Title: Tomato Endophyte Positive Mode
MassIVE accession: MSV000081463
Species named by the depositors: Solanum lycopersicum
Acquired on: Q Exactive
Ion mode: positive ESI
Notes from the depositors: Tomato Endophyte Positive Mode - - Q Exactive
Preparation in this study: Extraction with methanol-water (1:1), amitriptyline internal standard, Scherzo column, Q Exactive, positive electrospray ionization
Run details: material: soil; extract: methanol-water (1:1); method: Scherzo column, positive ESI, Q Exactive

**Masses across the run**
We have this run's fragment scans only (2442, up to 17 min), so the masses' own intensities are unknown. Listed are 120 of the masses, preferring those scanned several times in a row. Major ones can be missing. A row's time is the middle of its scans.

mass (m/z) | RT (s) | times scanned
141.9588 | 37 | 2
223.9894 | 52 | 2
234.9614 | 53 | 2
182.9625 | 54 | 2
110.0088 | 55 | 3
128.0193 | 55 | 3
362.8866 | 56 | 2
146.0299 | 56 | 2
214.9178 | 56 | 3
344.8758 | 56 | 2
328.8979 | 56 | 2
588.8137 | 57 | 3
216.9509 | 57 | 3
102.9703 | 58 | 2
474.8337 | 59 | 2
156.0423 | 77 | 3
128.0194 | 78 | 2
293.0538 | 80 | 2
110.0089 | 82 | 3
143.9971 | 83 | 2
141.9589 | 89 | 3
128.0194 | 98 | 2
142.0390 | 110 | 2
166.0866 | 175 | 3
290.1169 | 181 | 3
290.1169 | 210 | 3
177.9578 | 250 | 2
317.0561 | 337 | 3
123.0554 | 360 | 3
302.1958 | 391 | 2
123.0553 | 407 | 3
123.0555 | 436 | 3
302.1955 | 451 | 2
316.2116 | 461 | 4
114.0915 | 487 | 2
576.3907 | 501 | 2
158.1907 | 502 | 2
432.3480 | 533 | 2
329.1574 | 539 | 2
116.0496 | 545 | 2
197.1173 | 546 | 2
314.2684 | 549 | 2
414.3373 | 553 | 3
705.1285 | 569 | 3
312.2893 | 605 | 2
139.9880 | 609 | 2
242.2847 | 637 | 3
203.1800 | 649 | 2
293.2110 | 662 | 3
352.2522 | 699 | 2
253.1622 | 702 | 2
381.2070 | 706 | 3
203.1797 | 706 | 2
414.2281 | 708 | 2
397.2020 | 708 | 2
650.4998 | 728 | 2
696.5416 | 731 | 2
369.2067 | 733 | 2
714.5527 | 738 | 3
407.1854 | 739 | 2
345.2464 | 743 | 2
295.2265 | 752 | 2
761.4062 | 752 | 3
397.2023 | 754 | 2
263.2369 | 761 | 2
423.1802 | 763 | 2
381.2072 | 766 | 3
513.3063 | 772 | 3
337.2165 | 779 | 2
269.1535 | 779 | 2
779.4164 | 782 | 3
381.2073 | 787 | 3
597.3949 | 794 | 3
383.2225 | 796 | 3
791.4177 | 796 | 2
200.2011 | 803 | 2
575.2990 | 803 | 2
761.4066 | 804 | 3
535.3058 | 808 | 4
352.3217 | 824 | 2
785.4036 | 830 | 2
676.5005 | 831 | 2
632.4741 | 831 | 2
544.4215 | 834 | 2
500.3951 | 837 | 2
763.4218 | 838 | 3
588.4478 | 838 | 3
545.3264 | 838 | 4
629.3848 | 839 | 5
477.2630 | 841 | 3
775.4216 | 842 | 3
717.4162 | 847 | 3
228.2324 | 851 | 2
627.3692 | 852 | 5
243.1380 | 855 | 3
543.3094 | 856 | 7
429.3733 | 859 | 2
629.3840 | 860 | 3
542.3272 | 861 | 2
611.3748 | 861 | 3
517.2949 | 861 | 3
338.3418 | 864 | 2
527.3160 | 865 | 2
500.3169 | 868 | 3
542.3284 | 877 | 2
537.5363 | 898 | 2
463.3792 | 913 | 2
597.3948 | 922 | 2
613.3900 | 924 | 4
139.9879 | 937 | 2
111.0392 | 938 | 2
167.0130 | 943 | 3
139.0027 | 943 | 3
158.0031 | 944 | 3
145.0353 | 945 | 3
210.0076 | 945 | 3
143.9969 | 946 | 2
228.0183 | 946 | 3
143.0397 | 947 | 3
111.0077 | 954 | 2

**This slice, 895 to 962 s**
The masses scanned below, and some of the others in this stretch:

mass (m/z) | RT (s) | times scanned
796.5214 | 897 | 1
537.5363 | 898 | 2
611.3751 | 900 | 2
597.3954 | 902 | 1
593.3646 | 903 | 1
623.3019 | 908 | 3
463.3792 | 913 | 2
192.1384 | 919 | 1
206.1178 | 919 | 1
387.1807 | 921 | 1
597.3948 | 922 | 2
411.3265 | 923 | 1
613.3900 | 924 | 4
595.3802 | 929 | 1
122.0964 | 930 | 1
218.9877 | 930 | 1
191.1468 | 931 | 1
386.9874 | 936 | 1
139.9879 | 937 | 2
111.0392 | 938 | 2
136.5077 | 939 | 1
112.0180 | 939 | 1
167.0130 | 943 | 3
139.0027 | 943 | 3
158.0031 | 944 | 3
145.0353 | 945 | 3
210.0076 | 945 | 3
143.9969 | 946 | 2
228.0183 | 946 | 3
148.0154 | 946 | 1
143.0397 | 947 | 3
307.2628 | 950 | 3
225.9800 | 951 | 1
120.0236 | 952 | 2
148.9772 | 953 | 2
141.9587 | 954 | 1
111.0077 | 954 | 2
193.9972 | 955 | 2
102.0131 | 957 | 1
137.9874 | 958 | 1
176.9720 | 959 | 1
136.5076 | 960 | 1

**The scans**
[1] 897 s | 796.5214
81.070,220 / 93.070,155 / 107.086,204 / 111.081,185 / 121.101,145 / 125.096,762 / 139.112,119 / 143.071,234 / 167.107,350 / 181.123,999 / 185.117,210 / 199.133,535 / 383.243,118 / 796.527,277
Putatively Trinactin (C43H70O12, [M+NH4]+): C(C)C1CC2CCC(O2)C(C)C(=O)OC(CC)CC2CCC(O2)C(C)C(=O)OC(C)CC2CCC(O2)C(C)C(=O)OC(CC)CC2CCC(O2)C(C)C(=O)O1 Stereochemistry is not determined. Belongs to Phenylpropanoids and polyketides / Macrolides and analogues.
Peak formulas, by exact mass:
- 81.070 C6H9+
- 93.070 C7H9+
- 107.086 C8H11+
- 111.081 C7H11O+
- 121.101 C9H13+
- 125.096 C8H13O+
- 139.112 C9H15O+
- 143.071 C7H11O3+
- 167.107 C10H15O2+
- 181.123 C11H17O2+
- 185.117 C10H17O3+
- 199.133 C11H19O3+
- 383.243 C21H35O6+
- 796.527 C43H74NO12+ precursor

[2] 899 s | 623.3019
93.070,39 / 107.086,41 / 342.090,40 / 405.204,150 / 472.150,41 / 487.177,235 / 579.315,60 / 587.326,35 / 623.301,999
Mass differences fit HCl to 587.326, CO2 to 579.315. Fragments with one fitting formula: 107.086 C8H11+, 93.070 C7H9+.

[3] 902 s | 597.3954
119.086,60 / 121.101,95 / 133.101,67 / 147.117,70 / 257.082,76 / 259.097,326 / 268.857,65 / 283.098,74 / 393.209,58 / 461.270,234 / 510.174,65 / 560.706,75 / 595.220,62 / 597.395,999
Tentative composition C40H53O4+. This scan alone may not settle the call. Estimated probability 0.68.
Peak formulas, by exact mass:
- 119.086 C9H11+
- 121.101 C9H13+
- 133.101 C10H13+
- 147.117 C11H15+
- 257.082 C15H13O4+
- 259.097 C15H15O4+
- 283.098 C17H15O4+
- 393.209 C25H29O4+
- 461.270 C30H37O4+
- 597.395 C40H53O4+ precursor

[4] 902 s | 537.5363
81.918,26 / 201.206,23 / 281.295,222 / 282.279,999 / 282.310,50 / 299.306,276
[M+H]+ of C34H68N2O2; probably N-[2-(hexadecanoylamino)ethyl]hexadecanamide, CCCCCCCCCCCCCCCC(=O)NCCNC(=O)CCCCCCCCCCCCCCC or a near isomer. Estimated probability 0.73.
Peak formulas, by exact mass:
- 281.295 C18H37N2+
- 282.279 C18H36NO+
- 299.306 C18H39N2O+

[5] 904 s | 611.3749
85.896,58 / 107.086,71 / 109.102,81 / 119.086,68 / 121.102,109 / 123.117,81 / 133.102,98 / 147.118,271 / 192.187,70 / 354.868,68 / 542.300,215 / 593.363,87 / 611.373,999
Mass differences fit H2O to 593.363. Fragments with one fitting formula: 147.118 C11H15+, 133.102 C10H13+, 123.117 C9H15+, 121.102 C9H13+, 119.086 C9H11+, 109.102 C8H13+, 107.086 C8H11+.

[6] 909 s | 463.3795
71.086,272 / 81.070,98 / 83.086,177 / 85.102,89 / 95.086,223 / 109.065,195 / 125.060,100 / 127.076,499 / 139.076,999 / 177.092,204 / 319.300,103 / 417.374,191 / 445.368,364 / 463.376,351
Composition C29H51O4+; not identified further. Estimated probability 0.98.
Peak formulas, by exact mass:
- 71.086 C5H11+
- 81.070 C6H9+
- 83.086 C6H11+
- 85.102 C6H13+
- 95.086 C7H11+
- 109.065 C7H9O+
- 125.060 C7H9O2+
- 127.076 C7H11O2+
- 139.076 C8H11O2+
- 177.092 C11H13O2+
- 319.300 C22H39O+
- 417.374 C28H49O2+ (CH2O2 lost)
- 445.368 C29H49O3+ (H2O lost)
- 463.376 C29H51O4+ precursor

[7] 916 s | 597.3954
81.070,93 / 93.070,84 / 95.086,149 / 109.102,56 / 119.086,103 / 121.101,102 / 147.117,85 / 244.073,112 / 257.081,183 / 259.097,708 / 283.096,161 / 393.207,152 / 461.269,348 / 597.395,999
Composition C40H53O4+; not identified further. Estimated probability 0.92. Likely class: Prenol lipids.
Peak formulas, by exact mass:
- 81.070 C6H9+
- 93.070 C7H9+
- 95.086 C7H11+
- 109.102 C8H13+
- 119.086 C9H11+
- 121.101 C9H13+
- 147.117 C11H15+
- 244.073 C14H12O4+•
- 257.081 C15H13O4+
- 259.097 C15H15O4+
- 283.096 C17H15O4+
- 393.207 C25H29O4+
- 461.269 C30H37O4+
- 597.395 C40H53O4+ precursor

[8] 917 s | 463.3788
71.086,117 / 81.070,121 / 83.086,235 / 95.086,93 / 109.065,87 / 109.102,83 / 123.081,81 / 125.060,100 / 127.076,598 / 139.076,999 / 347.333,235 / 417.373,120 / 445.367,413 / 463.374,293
Composition C29H51O4+; not identified further. Estimated probability 0.98.
Peak formulas, by exact mass:
- 71.086 C5H11+
- 81.070 C6H9+
- 83.086 C6H11+
- 95.086 C7H11+
- 109.065 C7H9O+
- 109.102 C8H13+
- 123.081 C8H11O+
- 125.060 C7H9O2+
- 127.076 C7H11O2+
- 139.076 C8H11O2+
- 347.333 C24H43O+
- 417.373 C28H49O2+ (CH2O2 lost)
- 445.367 C29H49O3+ (H2O lost)
- 463.374 C29H51O4+ precursor

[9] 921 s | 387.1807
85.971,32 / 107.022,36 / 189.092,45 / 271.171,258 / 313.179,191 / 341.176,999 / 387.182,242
Composition C22H27O6+; not identified further. Estimated probability 0.94.
Peak formulas, by exact mass:
- 189.092 C12H13O2+
- 271.171 C18H23O2+
- 313.179 C20H25O3+ (C2H2O3 lost)
- 341.176 C21H25O4+ (CH2O2 lost)
- 387.182 C22H27O6+ precursor

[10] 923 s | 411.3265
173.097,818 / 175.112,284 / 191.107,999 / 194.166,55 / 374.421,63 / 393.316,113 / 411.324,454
Composition C28H43O2+; not identified further. Estimated probability 1.00. Likely class: Steroids and steroid derivatives.
Peak formulas, by exact mass:
- 173.097 C12H13O+
- 175.112 C12H15O+
- 191.107 C12H15O2+
- 393.316 C28H41O+ (H2O lost)
- 411.324 C28H43O2+ precursor

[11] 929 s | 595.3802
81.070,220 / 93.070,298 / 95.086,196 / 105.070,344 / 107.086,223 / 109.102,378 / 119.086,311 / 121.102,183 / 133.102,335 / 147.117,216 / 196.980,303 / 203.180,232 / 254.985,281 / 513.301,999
Candidate ion formulas, none certain: C28H55N2O11+ 0.09. Fragments with one fitting formula: 147.117 C11H15+, 133.102 C10H13+, 121.102 C9H13+, 119.086 C9H11+, 109.102 C8H13+, 107.086 C8H11+, 105.070 C8H9+, 95.086 C7H11+, 93.070 C7H9+, 81.070 C6H9+.

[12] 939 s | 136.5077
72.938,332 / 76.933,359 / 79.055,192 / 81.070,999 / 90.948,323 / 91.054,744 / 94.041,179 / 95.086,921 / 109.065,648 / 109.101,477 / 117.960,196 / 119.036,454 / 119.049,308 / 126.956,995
No annotation.

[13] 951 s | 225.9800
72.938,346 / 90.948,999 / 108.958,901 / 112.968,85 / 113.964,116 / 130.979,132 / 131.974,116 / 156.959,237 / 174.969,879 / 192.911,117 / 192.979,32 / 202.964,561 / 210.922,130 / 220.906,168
Reads as inorganic or metal-containing ion. Estimated probability 0.65.

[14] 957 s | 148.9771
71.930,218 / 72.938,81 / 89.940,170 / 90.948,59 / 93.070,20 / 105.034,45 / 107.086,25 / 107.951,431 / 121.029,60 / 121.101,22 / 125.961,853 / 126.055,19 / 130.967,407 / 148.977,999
Probably not a sample metabolite as such: iron adduct ion, FeC2H7NO3+. Estimated probability 0.97.

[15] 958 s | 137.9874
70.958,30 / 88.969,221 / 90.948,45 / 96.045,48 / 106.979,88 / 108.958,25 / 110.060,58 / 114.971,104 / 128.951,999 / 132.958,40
Reads as inorganic or metal-containing ion. Estimated probability 0.80.

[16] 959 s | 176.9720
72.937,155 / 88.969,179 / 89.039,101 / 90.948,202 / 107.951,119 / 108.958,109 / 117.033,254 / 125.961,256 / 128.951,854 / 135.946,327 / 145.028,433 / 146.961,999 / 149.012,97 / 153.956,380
Probably not a sample metabolite as such: iron adduct ion, FeC4H6N2ONa+. Estimated probability 0.93.

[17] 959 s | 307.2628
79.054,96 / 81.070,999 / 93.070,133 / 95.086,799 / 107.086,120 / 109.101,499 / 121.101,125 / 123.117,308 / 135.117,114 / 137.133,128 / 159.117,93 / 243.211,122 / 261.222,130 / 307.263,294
Ion C20H35O2+, likely [M+H]+ of C20H34O2; structure open. Estimated probability 0.97. Likely class: Fatty Acyls.
Peak formulas, by exact mass:
- 79.054 C6H7+
- 81.070 C6H9+
- 93.070 C7H9+
- 95.086 C7H11+
- 107.086 C8H11+
- 109.101 C8H13+
- 121.101 C9H13+
- 123.117 C9H15+
- 135.117 C10H15+
- 137.133 C10H17+
- 159.117 C12H15+
- 243.211 C18H27+
- 261.222 C18H29O+ (C2H6O lost)
- 307.263 C20H35O2+ precursor

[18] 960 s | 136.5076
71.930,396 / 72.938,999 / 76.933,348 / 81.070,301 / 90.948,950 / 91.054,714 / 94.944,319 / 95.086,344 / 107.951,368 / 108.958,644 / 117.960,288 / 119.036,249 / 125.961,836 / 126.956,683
Reads as inorganic or metal-containing ion. Estimated probability 0.65.

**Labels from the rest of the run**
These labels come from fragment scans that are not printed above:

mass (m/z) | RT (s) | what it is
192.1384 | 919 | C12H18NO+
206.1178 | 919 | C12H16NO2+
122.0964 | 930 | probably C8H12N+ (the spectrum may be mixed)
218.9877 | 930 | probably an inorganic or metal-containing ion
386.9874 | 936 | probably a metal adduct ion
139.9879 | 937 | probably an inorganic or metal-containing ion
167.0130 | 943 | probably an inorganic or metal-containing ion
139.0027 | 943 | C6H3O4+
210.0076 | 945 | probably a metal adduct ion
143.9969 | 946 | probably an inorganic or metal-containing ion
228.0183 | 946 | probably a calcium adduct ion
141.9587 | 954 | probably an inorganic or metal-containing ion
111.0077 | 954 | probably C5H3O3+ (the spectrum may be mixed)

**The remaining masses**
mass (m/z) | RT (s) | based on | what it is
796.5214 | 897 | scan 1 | putatively Trinactin, C43H70O12 [M+NH4]+
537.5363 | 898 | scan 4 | likely N-[2-(hexadecanoylamino)ethyl]hexadecanamide or an isomer, C34H68N2O2 [M+H]+, usually a lab contaminant
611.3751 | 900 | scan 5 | unknown
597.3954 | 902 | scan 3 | tentatively C40H53O4+
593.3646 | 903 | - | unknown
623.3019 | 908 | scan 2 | unknown
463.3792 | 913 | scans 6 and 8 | C29H51O4+
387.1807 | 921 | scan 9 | C22H27O6+
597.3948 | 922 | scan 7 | C40H53O4+
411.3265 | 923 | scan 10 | C28H43O2+
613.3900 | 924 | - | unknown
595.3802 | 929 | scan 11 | unknown
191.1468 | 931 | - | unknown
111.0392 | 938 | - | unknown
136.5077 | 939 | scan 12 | unknown
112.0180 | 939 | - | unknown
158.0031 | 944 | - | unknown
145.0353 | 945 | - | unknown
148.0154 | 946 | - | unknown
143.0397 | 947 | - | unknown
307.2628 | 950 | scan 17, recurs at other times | probably C20H34O2 [M+H]+ (perhaps background, or a peak's tail)
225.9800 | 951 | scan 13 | probably an inorganic or metal-containing ion
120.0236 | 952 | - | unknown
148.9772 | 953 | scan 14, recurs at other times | probably an iron adduct ion (perhaps background, or a peak's tail)
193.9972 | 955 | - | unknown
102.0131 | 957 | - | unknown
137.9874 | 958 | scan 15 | probably an inorganic or metal-containing ion
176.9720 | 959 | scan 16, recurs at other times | probably an iron adduct ion (perhaps background, or a peak's tail)
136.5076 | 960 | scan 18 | probably an inorganic or metal-containing ion